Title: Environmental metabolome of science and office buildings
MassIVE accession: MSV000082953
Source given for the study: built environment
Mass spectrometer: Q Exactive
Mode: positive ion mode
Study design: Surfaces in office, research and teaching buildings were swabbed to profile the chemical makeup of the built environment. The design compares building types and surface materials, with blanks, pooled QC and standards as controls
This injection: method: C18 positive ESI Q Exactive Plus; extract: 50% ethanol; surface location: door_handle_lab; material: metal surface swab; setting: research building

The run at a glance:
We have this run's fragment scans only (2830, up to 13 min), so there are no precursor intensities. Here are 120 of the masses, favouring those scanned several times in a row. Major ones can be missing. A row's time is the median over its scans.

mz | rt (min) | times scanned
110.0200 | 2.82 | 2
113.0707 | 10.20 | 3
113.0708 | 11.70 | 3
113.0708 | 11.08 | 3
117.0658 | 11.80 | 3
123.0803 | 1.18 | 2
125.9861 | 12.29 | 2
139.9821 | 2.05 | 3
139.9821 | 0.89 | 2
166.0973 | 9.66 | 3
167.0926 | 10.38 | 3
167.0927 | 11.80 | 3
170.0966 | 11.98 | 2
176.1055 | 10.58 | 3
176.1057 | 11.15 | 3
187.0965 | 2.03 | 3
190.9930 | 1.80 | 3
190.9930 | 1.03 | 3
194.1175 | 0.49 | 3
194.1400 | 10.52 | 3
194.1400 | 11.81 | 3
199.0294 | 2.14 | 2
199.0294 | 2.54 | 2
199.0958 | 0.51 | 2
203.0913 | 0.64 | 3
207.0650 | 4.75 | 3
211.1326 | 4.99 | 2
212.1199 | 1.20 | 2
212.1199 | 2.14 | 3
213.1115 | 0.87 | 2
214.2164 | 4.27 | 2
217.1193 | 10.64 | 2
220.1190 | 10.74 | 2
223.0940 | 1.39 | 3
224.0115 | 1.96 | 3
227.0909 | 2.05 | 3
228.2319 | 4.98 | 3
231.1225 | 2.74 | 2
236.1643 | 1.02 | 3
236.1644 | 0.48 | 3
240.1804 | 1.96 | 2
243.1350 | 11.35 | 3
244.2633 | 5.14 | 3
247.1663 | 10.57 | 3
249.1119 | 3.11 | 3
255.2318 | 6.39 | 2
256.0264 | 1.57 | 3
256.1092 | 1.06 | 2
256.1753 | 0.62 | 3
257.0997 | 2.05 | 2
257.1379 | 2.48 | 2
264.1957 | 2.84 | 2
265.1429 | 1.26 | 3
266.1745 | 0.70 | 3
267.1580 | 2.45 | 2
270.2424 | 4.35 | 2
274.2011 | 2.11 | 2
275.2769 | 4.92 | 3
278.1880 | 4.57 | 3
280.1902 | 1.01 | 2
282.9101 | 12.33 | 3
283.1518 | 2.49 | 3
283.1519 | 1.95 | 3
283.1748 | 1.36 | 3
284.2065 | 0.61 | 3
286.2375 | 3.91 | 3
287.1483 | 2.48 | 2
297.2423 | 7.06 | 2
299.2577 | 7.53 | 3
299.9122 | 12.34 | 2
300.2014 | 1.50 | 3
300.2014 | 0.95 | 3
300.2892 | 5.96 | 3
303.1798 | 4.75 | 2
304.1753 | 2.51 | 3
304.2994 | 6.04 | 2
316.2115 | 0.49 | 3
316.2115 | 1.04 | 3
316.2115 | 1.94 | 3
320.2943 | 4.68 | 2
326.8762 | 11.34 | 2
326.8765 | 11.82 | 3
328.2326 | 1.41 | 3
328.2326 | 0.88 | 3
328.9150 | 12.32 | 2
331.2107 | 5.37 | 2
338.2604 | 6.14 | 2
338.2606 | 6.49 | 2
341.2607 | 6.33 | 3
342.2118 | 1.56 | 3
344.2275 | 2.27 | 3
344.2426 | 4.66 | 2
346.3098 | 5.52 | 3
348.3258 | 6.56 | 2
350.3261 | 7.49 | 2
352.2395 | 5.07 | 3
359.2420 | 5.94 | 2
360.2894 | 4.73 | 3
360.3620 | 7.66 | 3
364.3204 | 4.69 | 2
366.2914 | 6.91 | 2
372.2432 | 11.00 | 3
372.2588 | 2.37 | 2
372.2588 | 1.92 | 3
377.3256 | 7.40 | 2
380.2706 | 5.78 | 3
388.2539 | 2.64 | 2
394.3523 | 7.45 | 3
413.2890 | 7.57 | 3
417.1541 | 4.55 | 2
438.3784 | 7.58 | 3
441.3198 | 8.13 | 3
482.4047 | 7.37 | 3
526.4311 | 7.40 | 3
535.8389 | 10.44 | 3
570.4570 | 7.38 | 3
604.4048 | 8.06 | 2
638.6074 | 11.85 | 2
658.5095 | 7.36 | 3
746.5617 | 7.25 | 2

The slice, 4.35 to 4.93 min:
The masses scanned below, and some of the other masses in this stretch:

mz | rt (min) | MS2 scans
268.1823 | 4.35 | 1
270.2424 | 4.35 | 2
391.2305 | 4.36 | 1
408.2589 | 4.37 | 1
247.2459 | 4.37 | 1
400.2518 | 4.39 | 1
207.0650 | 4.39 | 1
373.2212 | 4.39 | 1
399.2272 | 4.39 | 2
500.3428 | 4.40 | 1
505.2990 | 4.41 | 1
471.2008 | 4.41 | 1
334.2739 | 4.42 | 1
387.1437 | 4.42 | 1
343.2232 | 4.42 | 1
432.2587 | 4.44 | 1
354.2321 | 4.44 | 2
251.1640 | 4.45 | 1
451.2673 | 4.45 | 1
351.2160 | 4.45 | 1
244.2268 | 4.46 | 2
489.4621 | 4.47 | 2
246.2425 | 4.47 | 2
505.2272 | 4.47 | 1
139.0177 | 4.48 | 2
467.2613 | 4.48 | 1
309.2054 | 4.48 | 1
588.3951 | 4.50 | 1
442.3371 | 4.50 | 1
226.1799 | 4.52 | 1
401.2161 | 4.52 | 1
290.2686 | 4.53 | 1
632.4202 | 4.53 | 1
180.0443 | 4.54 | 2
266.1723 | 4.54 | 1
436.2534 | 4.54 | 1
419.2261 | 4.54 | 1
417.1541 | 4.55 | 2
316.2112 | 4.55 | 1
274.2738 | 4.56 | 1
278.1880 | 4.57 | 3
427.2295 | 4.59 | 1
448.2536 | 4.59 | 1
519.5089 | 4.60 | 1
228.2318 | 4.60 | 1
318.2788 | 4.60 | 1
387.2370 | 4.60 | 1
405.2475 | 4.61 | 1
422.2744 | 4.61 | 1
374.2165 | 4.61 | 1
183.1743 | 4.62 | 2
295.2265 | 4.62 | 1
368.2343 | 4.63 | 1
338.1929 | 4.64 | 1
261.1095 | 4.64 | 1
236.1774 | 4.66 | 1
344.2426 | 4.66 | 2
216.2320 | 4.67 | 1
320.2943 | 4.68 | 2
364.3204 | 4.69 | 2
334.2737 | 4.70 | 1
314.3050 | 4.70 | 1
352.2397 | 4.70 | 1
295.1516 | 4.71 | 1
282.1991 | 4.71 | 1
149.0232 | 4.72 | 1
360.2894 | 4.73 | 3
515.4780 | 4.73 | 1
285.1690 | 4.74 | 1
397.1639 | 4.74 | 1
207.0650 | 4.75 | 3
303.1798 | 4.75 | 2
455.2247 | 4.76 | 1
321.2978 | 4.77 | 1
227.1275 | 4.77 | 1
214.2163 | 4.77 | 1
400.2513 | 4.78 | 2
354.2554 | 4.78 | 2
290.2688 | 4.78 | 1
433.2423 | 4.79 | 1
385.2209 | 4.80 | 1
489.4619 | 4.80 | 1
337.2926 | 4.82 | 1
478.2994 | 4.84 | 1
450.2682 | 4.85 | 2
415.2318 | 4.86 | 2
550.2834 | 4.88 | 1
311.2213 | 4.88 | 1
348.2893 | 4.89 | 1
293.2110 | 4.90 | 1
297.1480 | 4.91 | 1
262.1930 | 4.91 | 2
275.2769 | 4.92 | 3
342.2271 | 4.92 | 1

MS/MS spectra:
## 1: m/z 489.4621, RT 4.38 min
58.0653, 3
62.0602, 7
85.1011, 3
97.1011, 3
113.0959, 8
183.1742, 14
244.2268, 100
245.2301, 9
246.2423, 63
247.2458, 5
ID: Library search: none. Formula candidates: C28H61N2O4+, score 0.33. Low-mass fragments fit 113.0959 C7H13O+, 62.0602 C2H8NO+.

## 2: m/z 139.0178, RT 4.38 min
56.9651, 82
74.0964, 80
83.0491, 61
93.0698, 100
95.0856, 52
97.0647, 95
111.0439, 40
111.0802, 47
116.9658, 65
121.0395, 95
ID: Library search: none. No formula scored well.

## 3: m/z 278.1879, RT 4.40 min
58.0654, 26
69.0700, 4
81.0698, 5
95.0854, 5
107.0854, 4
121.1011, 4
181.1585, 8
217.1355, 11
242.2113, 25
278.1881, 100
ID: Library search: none. Formula candidates: C14H29ClNO2+, score 0.13. Losses from the precursor: HCl to 242.2113. Low-mass fragments fit 121.1011 C9H13+, 107.0854 C8H11+, 95.0854 C7H11+, 81.0698 C6H9+, 69.0700 C5H9+, 58.0654 C3H8N+.

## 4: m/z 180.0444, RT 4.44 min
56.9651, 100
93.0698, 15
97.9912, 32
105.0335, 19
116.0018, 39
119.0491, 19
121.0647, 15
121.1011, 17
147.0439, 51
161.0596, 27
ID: Likely calcium adduct ion: CaC6H10N3O+. A better scan would help confirm this.

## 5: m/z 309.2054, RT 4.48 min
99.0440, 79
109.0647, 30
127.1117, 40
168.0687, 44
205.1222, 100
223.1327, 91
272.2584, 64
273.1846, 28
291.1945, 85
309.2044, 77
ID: Ion formula C18H29O4+; adduct and structure open.
Peak formulas, by exact mass: 309.2044 = C18H29O4+ precursor; 291.1945 = C18H27O3+ (loss of H2O); 273.1846 = C18H25O2+ (loss of 2 H2O); 223.1327 = C13H19O3+ (loss of C5H10O); 205.1222 = C13H17O2+ (loss of C5H12O2); 127.1117 = C8H15O+ (loss of C10H14O3); 109.0647 = C7H9O+; 99.0440 = C5H7O2+

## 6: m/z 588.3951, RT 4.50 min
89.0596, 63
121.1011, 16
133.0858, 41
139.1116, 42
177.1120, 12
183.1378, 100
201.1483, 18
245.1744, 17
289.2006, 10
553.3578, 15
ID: Likely formula C27H54O12 ([M+NH4]+, ion C27H58NO12+).
Peak formulas, by exact mass: 553.3578 = C27H53O11+ (loss of H2O + NH3); 289.2006 = C15H29O5+; 245.1744 = C13H25O4+; 201.1483 = C11H21O3+; 183.1378 = C11H19O2+; 177.1120 = C8H17O4+; 139.1116 = C9H15O+; 133.0858 = C6H13O3+; 121.1011 = C9H13+; 89.0596 = C4H9O2+

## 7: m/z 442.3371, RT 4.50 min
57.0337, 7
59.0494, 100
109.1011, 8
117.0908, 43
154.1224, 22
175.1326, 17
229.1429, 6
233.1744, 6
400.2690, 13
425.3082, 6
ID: Ion formula C21H48NO8+; adduct and structure open. Likely class: Organooxygen compounds.
Peak formulas, by exact mass: 233.1744 = C12H25O4+; 229.1429 = C12H21O4+; 175.1326 = C9H19O3+; 154.1224 = C9H16NO+; 117.0908 = C6H13O2+; 109.1011 = C8H13+; 59.0494 = C3H7O+; 57.0337 = C3H5O+

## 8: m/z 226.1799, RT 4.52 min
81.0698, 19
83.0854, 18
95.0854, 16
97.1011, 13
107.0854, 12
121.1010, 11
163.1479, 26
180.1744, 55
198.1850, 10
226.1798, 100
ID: Ion formula C13H24NO2+; adduct and structure open.
Peak formulas, by exact mass: 226.1798 = C13H24NO2+ precursor; 198.1850 = C12H24NO+ (loss of CO); 180.1744 = C12H22N+ (loss of CH2O2); 163.1479 = C12H19+ (loss of CH5NO2); 121.1010 = C9H13+ (loss of C4H11NO2); 107.0854 = C8H11+ (loss of C5H13NO2); 97.1011 = C7H13+ (loss of C6H11NO2); 95.0854 = C7H11+ (loss of C6H13NO2); 83.0854 = C6H11+ (loss of C7H13NO2); 81.0698 = C6H9+ (loss of C7H15NO2)

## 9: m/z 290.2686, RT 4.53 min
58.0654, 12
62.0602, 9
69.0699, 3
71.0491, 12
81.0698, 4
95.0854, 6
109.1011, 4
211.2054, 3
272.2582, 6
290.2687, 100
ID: Ion formula C16H36NO3+; adduct and structure open.
Peak formulas, by exact mass: 290.2687 = C16H36NO3+ precursor; 272.2582 = C16H34NO2+ (loss of H2O); 211.2054 = C14H27O+; 109.1011 = C8H13+; 95.0854 = C7H11+; 81.0698 = C6H9+; 71.0491 = C4H7O+; 69.0699 = C5H9+; 62.0602 = C2H8NO+; 58.0654 = C3H8N+

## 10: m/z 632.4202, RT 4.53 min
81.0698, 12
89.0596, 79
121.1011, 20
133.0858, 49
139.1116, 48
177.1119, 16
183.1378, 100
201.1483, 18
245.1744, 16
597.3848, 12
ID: Likely formula C29H58O13 ([M+NH4]+, ion C29H62NO13+).
Peak formulas, by exact mass: 597.3848 = C29H57O12+ (loss of H2O + NH3); 245.1744 = C13H25O4+; 201.1483 = C11H21O3+; 183.1378 = C11H19O2+; 177.1119 = C8H17O4+; 139.1116 = C9H15O+; 133.0858 = C6H13O3+; 121.1011 = C9H13+; 89.0596 = C4H9O2+; 81.0698 = C6H9+

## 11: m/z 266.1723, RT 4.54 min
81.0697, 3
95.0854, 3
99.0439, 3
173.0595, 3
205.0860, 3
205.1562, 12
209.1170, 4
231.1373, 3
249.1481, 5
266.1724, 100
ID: Ion formula C13H25NNaO3+; adduct and structure open. Another ion of the same compound would help confirm this.
Peak formulas, by exact mass: 266.1724 = C13H25NNaO3+ precursor; 205.1562 = C12H22NaO+ (loss of CH3NO2); 99.0439 = C5H7O2+ (loss of C8H18NNaO); 95.0854 = C7H11+ (loss of C6H14NNaO3); 81.0697 = C6H9+ (loss of C7H16NNaO3)

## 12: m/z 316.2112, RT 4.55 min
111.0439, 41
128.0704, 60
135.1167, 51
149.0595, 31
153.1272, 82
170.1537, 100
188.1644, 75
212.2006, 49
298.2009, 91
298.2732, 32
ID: Likely formula C16H29NO5 ([M+H]+, ion C16H30NO5+).
Peak formulas, by exact mass: 298.2009 = C16H28NO4+ (loss of H2O); 212.2006 = C13H26NO+ (loss of C3H4O4); 188.1644 = C10H22NO2+ (loss of C6H8O3); 170.1537 = C10H20NO+ (loss of C6H10O4); 153.1272 = C10H17O+ (loss of C6H13NO4); 149.0595 = C9H9O2+; 135.1167 = C10H15+ (loss of C6H15NO5); 128.0704 = C6H10NO2+ (loss of C10H20O3); 111.0439 = C6H7O2+

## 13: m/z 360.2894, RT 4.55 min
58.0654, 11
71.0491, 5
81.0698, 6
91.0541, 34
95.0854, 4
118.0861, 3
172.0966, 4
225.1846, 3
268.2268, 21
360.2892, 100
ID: Ion formula C23H38NO2+; adduct and structure open. Likely class: Benzene and substituted derivatives. A better scan would help confirm this.
Peak formulas, by exact mass: 360.2892 = C23H38NO2+ precursor; 268.2268 = C16H30NO2+ (loss of C7H8); 225.1846 = C14H25O2+ (loss of C9H13N); 118.0861 = C5H12NO2+; 95.0854 = C7H11+; 91.0541 = C7H7+; 81.0698 = C6H9+; 71.0491 = C4H7O+; 58.0654 = C3H8N+

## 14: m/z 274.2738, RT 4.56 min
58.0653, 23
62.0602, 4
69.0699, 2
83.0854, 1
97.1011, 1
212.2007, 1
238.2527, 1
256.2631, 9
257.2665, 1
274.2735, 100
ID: Ion formula C16H36NO2+; adduct and structure open.
Peak formulas, by exact mass: 274.2735 = C16H36NO2+ precursor; 256.2631 = C16H34NO+ (loss of H2O); 212.2007 = C13H26NO+; 97.1011 = C7H13+; 83.0854 = C6H11+; 69.0699 = C5H9+; 62.0602 = C2H8NO+; 58.0653 = C3H8N+

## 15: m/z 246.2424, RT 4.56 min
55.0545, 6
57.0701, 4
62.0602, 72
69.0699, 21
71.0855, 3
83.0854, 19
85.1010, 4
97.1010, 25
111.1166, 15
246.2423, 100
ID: Ion formula C14H32NO2+; adduct and structure open.
Peak formulas, by exact mass: 246.2423 = C14H32NO2+ precursor; 111.1166 = C8H15+; 97.1010 = C7H13+; 85.1010 = C6H13+ (loss of C8H19NO2); 83.0854 = C6H11+; 71.0855 = C5H11+ (loss of C9H21NO2); 69.0699 = C5H9+; 62.0602 = C2H8NO+ (loss of C12H24O); 57.0701 = C4H9+ (loss of C10H23NO2); 55.0545 = C4H7+

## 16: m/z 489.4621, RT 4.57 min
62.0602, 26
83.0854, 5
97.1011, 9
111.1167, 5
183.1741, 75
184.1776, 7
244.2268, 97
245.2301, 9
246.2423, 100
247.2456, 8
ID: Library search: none. Formula candidates: C28H61N2O4+, score 0.16. Low-mass fragments fit 111.1167 C8H15+, 97.1011 C7H13+, 83.0854 C6H11+, 62.0602 C2H8NO+.

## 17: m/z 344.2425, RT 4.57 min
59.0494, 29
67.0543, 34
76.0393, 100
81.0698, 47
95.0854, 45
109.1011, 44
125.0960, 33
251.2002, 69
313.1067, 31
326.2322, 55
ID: Likely formula C18H33NO5 ([M+H]+, ion C18H34NO5+). Likely class: Carboxylic acids and derivatives.
Peak formulas, by exact mass: 326.2322 = C18H32NO4+ (loss of H2O); 251.2002 = C16H27O2+ (loss of C2H7NO3); 125.0960 = C8H13O+; 109.1011 = C8H13+; 95.0854 = C7H11+; 81.0698 = C6H9+; 76.0393 = C2H6NO2+; 67.0543 = C5H7+; 59.0494 = C3H7O+

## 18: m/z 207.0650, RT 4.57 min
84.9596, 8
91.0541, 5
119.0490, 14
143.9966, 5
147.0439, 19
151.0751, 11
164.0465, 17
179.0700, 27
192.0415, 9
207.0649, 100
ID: Likely formula C11H10O4 ([M+H]+, ion C11H11O4+).
Peak formulas, by exact mass: 207.0649 = C11H11O4+ precursor; 192.0415 = C10H8O4+•; 179.0700 = C10H11O3+ (loss of CO); 164.0465 = C9H8O3+•; 151.0751 = C9H11O2+ (loss of C2O2); 147.0439 = C9H7O2+ (loss of C2H4O2); 119.0490 = C8H7O+ (loss of C3H4O3); 91.0541 = C7H7+ (loss of C4H4O4)

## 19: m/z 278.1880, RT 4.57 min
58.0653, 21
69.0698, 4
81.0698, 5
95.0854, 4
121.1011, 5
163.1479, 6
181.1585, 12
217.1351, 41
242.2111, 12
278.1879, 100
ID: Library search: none. Formula candidates: C14H29ClNO2+, score 0.11. Losses from the precursor: HCl to 242.2111. Low-mass fragments fit 163.1479 C12H19+, 121.1011 C9H13+, 95.0854 C7H11+, 81.0698 C6H9+, 69.0698 C5H9+, 58.0653 C3H8N+.

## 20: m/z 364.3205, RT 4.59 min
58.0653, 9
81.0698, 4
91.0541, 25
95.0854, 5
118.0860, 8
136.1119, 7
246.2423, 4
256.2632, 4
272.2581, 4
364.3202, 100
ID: Best ion formula, uncertain: C23H42NO2+. This spectrum alone may not be enough to confirm it.
Peak formulas, by exact mass: 364.3202 = C23H42NO2+ precursor; 272.2581 = C16H34NO2+ (loss of C7H8); 256.2632 = C16H34NO+ (loss of C7H8O); 246.2423 = C14H32NO2+ (loss of C9H10); 136.1119 = C9H14N+; 118.0860 = C5H12NO2+; 95.0854 = C7H11+; 91.0541 = C7H7+; 81.0698 = C6H9+; 58.0653 = C3H8N+

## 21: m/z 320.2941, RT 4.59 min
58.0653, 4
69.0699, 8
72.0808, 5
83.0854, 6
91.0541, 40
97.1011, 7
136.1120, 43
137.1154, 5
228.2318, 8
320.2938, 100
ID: Ion formula C21H38NO+; adduct and structure open. Likely class: Benzene and substituted derivatives.
Candidates for C21H38NO [M]+, with the chance of each: 0.10 benzyl-(2-hydroxydodecyl)-dimethylazanium, CCCCCCCCCCC(O)C[N+](C)(C)Cc1ccccc1; 0.06 CCCCCCCCCCCC(O)[N+](C)(C)Cc1ccccc1 (in silico); 0.84 none of these
Peak formulas, by exact mass: 320.2938 = C21H38NO+ precursor; 228.2318 = C14H30NO+ (loss of C7H8); 136.1120 = C9H14N+ (loss of C12H24O); 97.1011 = C7H13+; 91.0541 = C7H7+; 83.0854 = C6H11+; 72.0808 = C4H10N+; 69.0699 = C5H9+; 58.0653 = C3H8N+

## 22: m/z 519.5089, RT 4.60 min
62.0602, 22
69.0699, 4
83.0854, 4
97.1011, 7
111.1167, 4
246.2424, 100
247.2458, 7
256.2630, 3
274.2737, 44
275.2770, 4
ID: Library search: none. No formula scored well. Low-mass fragments fit 97.1011 C7H13+, 62.0602 C2H8NO+.

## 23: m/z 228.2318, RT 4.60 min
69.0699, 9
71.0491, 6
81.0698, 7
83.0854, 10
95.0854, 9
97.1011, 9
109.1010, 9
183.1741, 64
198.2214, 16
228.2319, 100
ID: Ion formula C14H30NO+; adduct and structure open.
Peak formulas, by exact mass: 228.2319 = C14H30NO+ precursor; 198.2214 = C13H28N+ (loss of CH2O); 183.1741 = C12H23O+ (loss of C2H7N); 109.1010 = C8H13+; 97.1011 = C7H13+ (loss of C7H17NO); 95.0854 = C7H11+; 83.0854 = C6H11+ (loss of C8H19NO); 81.0698 = C6H9+; 71.0491 = C4H7O+ (loss of C10H23N); 69.0699 = C5H9+ (loss of C9H21NO)

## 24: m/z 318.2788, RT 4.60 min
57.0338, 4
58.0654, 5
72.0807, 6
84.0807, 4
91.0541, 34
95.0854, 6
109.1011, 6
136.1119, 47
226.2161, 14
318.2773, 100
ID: Ion formula C21H36NO+; adduct and structure open.
Peak formulas, by exact mass: 318.2773 = C21H36NO+ precursor; 226.2161 = C14H28NO+ (loss of C7H8); 136.1119 = C9H14N+ (loss of C12H22O); 109.1011 = C8H13+; 95.0854 = C7H11+; 91.0541 = C7H7+; 84.0807 = C5H10N+; 72.0807 = C4H10N+; 58.0654 = C3H8N+; 57.0338 = C3H5O+

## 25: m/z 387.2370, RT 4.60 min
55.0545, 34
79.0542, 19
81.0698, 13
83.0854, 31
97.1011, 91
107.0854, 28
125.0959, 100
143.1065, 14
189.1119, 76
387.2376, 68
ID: Ion formula C20H35O7+; adduct and structure open.
Peak formulas, by exact mass: 387.2376 = C20H35O7+ precursor; 189.1119 = C9H17O4+ (loss of C11H18O3); 143.1065 = C8H15O2+; 125.0959 = C8H13O+; 107.0854 = C8H11+; 97.1011 = C7H13+; 83.0854 = C6H11+; 81.0698 = C6H9+; 79.0542 = C6H7+; 55.0545 = C4H7+

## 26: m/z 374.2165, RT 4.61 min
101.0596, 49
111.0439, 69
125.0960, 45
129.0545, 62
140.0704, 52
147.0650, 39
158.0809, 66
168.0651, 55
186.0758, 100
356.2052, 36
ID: Likely formula C18H31NO7 ([M+H]+, ion C18H32NO7+). Likely class: Carboxylic acids and derivatives.
Peak formulas, by exact mass: 356.2052 = C18H30NO6+ (loss of H2O); 186.0758 = C8H12NO4+ (loss of C10H20O3); 168.0651 = C8H10NO3+; 158.0809 = C7H12NO3+; 147.0650 = C6H11O4+; 140.0704 = C7H10NO2+; 129.0545 = C6H9O3+; 125.0960 = C8H13O+; 111.0439 = C6H7O2+; 101.0596 = C5H9O2+

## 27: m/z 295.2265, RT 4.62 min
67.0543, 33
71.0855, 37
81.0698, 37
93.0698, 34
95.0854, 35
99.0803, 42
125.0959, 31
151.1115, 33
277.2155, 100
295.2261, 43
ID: Ion formula C18H31O3+; adduct and structure open. Likely class: Fatty Acyls.
Peak formulas, by exact mass: 295.2261 = C18H31O3+ precursor; 277.2155 = C18H29O2+ (loss of H2O); 151.1115 = C10H15O+ (loss of C8H16O2); 125.0959 = C8H13O+ (loss of C10H18O2); 99.0803 = C6H11O+ (loss of C12H20O2); 95.0854 = C7H11+; 93.0698 = C7H9+; 81.0698 = C6H9+; 71.0855 = C5H11+; 67.0543 = C5H7+

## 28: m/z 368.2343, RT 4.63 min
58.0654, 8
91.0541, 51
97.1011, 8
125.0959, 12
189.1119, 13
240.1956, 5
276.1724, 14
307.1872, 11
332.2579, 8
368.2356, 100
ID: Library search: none. No formula scored well. Losses from the precursor: HCl to 332.2579. Low-mass fragments fit 125.0959 C8H13O+, 97.1011 C7H13+, 91.0541 C7H7+, 58.0654 C3H8N+. Often a marker: 91.0541 (benzyl or tropylium); isomers are possible.

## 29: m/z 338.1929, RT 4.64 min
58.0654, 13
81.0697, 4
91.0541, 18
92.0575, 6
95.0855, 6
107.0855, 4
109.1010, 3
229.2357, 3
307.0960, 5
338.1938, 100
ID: Best ion formula, uncertain: C16H29NNaO5+. Another ion of the same compound would help confirm this.
Peak formulas, by exact mass: 338.1938 = C16H29NNaO5+ precursor; 109.1010 = C8H13+; 107.0855 = C8H11+; 95.0855 = C7H11+; 91.0541 = C7H7+; 81.0697 = C6H9+; 58.0654 = C3H8N+

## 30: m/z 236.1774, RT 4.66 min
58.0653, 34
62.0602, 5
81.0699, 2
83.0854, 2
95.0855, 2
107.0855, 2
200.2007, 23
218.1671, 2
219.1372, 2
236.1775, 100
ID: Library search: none. Formula candidates: C12H27ClNO+, score 0.12. Losses from the precursor: HCl to 200.2007. Low-mass fragments fit 107.0855 C8H11+, 95.0855 C7H11+, 83.0854 C6H11+, 81.0699 C6H9+, 62.0602 C2H8NO+, 58.0653 C3H8N+.

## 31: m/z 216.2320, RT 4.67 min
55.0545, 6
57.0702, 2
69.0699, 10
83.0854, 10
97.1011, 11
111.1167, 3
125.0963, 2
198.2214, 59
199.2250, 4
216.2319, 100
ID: Tentatively the lipid SPB 13:0;O (C13H29NO, [M+H]+).
Peak formulas, by exact mass: 216.2319 = C13H30NO+ precursor; 198.2214 = C13H28N+ (loss of H2O); 111.1167 = C8H15+; 97.1011 = C7H13+; 83.0854 = C6H11+; 69.0699 = C5H9+; 55.0545 = C4H7+

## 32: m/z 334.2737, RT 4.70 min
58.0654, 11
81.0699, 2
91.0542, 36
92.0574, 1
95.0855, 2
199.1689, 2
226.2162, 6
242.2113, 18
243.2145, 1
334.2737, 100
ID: Likely formula C21H36NO2 ([M]+, ion C21H36NO2+).
Candidates for C21H36NO2 [M]+, with the chance of each: 0.22 C[N+](C)(CCCCCCCCCCCC(=O)O)Cc1ccccc1 (in silico); 0.78 none of these
Peak formulas, by exact mass: 334.2737 = C21H36NO2+ precursor; 242.2113 = C14H28NO2+ (loss of C7H8); 226.2162 = C14H28NO+ (loss of C7H8O); 199.1689 = C12H23O2+ (loss of C9H13N); 95.0855 = C7H11+; 91.0542 = C7H7+; 81.0699 = C6H9+; 58.0654 = C3H8N+

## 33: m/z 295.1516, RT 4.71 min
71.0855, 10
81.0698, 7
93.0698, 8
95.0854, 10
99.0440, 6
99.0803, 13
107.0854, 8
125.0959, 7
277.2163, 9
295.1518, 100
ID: Ion formula C14H24NaO5+; adduct and structure open. Another ion of the same compound would help confirm this.
Peak formulas, by exact mass: 295.1518 = C14H24NaO5+ precursor; 125.0959 = C8H13O+ (loss of C6H11NaO4); 107.0854 = C8H11+ (loss of C6H13NaO5); 99.0803 = C6H11O+ (loss of C8H13NaO4); 99.0440 = C5H7O2+ (loss of C9H17NaO3); 95.0854 = C7H11+; 93.0698 = C7H9+; 81.0698 = C6H9+; 71.0855 = C5H11+

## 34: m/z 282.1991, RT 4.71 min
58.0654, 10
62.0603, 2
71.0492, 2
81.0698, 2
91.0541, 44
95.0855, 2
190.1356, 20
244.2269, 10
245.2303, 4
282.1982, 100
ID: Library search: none. No formula scored well. Low-mass fragments fit 95.0855 C7H11+, 91.0541 C7H7+, 58.0654 C3H8N+. Often a marker: 91.0541 (benzyl or tropylium); isomers are possible.

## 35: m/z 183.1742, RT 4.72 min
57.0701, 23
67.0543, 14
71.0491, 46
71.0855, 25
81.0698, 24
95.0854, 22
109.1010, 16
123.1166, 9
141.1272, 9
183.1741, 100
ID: Ion formula C12H23O+; adduct and structure open.
Peak formulas, by exact mass: 183.1741 = C12H23O+ precursor; 141.1272 = C9H17O+ (loss of C3H6); 123.1166 = C9H15+ (loss of C3H8O); 109.1010 = C8H13+ (loss of C4H10O); 95.0854 = C7H11+ (loss of C5H12O); 81.0698 = C6H9+ (loss of C6H14O); 71.0855 = C5H11+ (loss of C7H12O); 71.0491 = C4H7O+ (loss of C8H16); 67.0543 = C5H7+ (loss of C7H16O); 57.0701 = C4H9+ (loss of C8H14O)

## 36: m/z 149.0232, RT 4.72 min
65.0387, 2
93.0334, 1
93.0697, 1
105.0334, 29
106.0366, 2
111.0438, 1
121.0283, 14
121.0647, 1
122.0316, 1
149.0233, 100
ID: Ion formula C8H5O3+; adduct and structure open.
Peak formulas, by exact mass: 149.0233 = C8H5O3+ precursor; 121.0283 = C7H5O2+ (loss of CO); 105.0334 = C7H5O+ (loss of CO2); 93.0334 = C6H5O+ (loss of C2O2); 65.0387 = C5H5+ (loss of C3O3)

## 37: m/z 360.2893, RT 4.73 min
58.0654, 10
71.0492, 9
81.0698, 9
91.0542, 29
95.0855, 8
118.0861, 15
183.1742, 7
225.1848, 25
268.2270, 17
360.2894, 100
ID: Likely formula C23H38NO2 ([M]+, ion C23H38NO2+). Likely class: Benzene and substituted derivatives.
Peak formulas, by exact mass: 360.2894 = C23H38NO2+ precursor; 268.2270 = C16H30NO2+ (loss of C7H8); 225.1848 = C14H25O2+ (loss of C9H13N); 183.1742 = C12H23O+ (loss of C11H15NO); 118.0861 = C5H12NO2+; 95.0855 = C7H11+; 91.0542 = C7H7+; 81.0698 = C6H9+; 71.0492 = C4H7O+; 58.0654 = C3H8N+

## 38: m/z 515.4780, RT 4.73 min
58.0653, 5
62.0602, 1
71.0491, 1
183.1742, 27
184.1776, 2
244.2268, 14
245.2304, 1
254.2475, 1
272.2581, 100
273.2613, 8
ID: Best ion formula, uncertain: C30H63N2O4+.
Peak formulas, by exact mass: 272.2581 = C16H34NO2+; 244.2268 = C14H30NO2+; 183.1742 = C12H23O+; 58.0653 = C3H8N+

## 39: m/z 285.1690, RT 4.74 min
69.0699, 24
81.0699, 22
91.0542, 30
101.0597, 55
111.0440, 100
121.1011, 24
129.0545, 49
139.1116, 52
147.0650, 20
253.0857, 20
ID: Ion formula C15H25O5+; adduct and structure open.
Peak formulas, by exact mass: 147.0650 = C6H11O4+ (loss of C9H14O); 139.1116 = C9H15O+ (loss of C6H10O4); 129.0545 = C6H9O3+ (loss of C9H16O2); 121.1011 = C9H13+ (loss of C6H12O5); 111.0440 = C6H7O2+ (loss of C9H18O3); 101.0597 = C5H9O2+ (loss of C10H16O3); 91.0542 = C7H7+ (loss of C8H18O5); 81.0699 = C6H9+; 69.0699 = C5H9+

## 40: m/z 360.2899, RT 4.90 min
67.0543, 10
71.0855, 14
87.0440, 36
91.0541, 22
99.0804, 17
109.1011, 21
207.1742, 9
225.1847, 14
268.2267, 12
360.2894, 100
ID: Ion formula C23H38NO2+; adduct and structure open. Likely class: Benzene and substituted derivatives. A better scan would help confirm this.
Peak formulas, by exact mass: 360.2894 = C23H38NO2+ precursor; 268.2267 = C16H30NO2+ (loss of C7H8); 225.1847 = C14H25O2+ (loss of C9H13N); 207.1742 = C14H23O+ (loss of C9H15NO); 109.1011 = C8H13+; 99.0804 = C6H11O+; 91.0541 = C7H7+; 87.0440 = C4H7O2+; 71.0855 = C5H11+; 67.0543 = C5H7+

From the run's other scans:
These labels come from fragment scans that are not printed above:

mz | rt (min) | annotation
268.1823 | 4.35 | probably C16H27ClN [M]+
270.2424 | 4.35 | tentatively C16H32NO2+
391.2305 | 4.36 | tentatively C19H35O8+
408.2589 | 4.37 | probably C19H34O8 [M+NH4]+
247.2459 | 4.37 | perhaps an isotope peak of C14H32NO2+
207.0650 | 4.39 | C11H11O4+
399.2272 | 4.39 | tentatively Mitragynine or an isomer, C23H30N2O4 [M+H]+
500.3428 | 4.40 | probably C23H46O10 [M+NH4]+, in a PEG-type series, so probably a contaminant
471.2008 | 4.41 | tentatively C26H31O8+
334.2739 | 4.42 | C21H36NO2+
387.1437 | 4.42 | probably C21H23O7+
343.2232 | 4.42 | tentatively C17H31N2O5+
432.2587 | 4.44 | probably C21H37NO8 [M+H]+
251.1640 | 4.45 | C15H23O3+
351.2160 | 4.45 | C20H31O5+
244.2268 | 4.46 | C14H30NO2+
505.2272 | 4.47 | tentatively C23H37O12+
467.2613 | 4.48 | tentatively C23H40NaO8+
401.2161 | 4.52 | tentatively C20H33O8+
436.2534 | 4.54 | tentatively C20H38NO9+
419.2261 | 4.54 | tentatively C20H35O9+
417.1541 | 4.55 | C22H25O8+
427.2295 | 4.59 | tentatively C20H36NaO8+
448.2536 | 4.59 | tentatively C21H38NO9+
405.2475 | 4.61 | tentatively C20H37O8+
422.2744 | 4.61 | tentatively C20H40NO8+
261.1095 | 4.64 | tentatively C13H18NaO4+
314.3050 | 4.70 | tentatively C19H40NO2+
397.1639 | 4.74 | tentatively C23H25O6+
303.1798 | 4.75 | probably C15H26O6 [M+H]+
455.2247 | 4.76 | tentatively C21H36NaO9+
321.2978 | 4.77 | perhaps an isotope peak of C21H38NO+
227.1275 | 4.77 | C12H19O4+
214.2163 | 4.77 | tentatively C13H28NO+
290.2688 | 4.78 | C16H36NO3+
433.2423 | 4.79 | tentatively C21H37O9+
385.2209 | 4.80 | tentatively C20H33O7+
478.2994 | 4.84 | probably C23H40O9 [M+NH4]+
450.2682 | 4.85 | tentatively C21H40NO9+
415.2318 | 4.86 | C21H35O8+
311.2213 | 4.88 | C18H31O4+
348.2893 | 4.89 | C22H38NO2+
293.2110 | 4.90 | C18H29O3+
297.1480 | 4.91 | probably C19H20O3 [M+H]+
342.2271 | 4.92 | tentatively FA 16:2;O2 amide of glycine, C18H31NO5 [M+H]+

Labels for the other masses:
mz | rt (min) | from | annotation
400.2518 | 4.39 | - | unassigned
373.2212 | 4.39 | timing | probably [M+H-H2O]+ of the molecule that gives 408.2589 (C19H34O8)
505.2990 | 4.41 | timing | probably [M+Na]+ of the molecule that gives 500.3428 (C23H46O10), in a PEG-type series, so probably a contaminant
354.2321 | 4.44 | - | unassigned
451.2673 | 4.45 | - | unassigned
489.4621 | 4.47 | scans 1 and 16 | unassigned
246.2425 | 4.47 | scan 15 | C14H32NO2+
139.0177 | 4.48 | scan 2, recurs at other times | unassigned (perhaps background, or a peak's tail)
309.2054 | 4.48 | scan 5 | C18H29O4+
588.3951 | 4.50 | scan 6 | probably C27H54O12 [M+NH4]+
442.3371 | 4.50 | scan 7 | C21H48NO8+
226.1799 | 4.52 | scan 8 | C13H24NO2+
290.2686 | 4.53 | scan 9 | C16H36NO3+
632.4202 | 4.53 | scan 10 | probably C29H58O13 [M+NH4]+
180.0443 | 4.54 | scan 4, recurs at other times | probably a calcium adduct ion (perhaps background, or a peak's tail)
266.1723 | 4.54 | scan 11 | probably C13H25NNaO3+
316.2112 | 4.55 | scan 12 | probably C16H29NO5 [M+H]+
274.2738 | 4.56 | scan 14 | C16H36NO2+
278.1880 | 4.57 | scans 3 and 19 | unassigned
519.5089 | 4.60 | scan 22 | unassigned
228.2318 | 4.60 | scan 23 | C14H30NO+
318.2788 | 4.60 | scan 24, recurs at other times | C21H36NO+ (perhaps background, or a peak's tail)
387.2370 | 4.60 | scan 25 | C20H35O7+
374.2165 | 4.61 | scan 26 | probably C18H31NO7 [M+H]+
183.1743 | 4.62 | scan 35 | C12H23O+
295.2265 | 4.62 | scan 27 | C18H31O3+
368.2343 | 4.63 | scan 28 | unassigned
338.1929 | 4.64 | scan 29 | tentatively C16H29NNaO5+
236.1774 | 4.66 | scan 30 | unassigned
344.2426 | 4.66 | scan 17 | probably C18H33NO5 [M+H]+
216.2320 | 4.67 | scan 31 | tentatively SPB 13:0;O, C13H29NO [M+H]+
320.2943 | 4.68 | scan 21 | C21H38NO+
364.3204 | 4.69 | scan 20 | tentatively C23H42NO2+
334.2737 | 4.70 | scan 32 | probably C21H36NO2 [M]+
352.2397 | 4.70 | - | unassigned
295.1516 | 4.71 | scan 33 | probably C14H24NaO5+
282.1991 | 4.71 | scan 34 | unassigned
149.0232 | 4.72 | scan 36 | C8H5O3+
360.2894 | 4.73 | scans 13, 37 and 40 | probably C23H38NO2 [M]+
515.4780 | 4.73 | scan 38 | tentatively C30H63N2O4+
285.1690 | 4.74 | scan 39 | C15H25O5+
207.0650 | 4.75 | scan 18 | probably C11H10O4 [M+H]+
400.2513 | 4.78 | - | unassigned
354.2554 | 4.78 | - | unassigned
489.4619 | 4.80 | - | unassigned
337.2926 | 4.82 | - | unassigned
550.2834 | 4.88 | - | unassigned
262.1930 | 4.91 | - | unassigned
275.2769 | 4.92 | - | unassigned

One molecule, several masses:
- At 4.37 min, 2 masses probably come from one molecule, C19H34O8: 408.2589 [M+NH4]+ and 373.2212 [M+H-H2O]+.
- At 4.40 min, 2 masses probably come from one molecule, C23H46O10, in a PEG-type series, so probably a contaminant: 500.3428 [M+NH4]+ and 505.2990 [M+Na]+.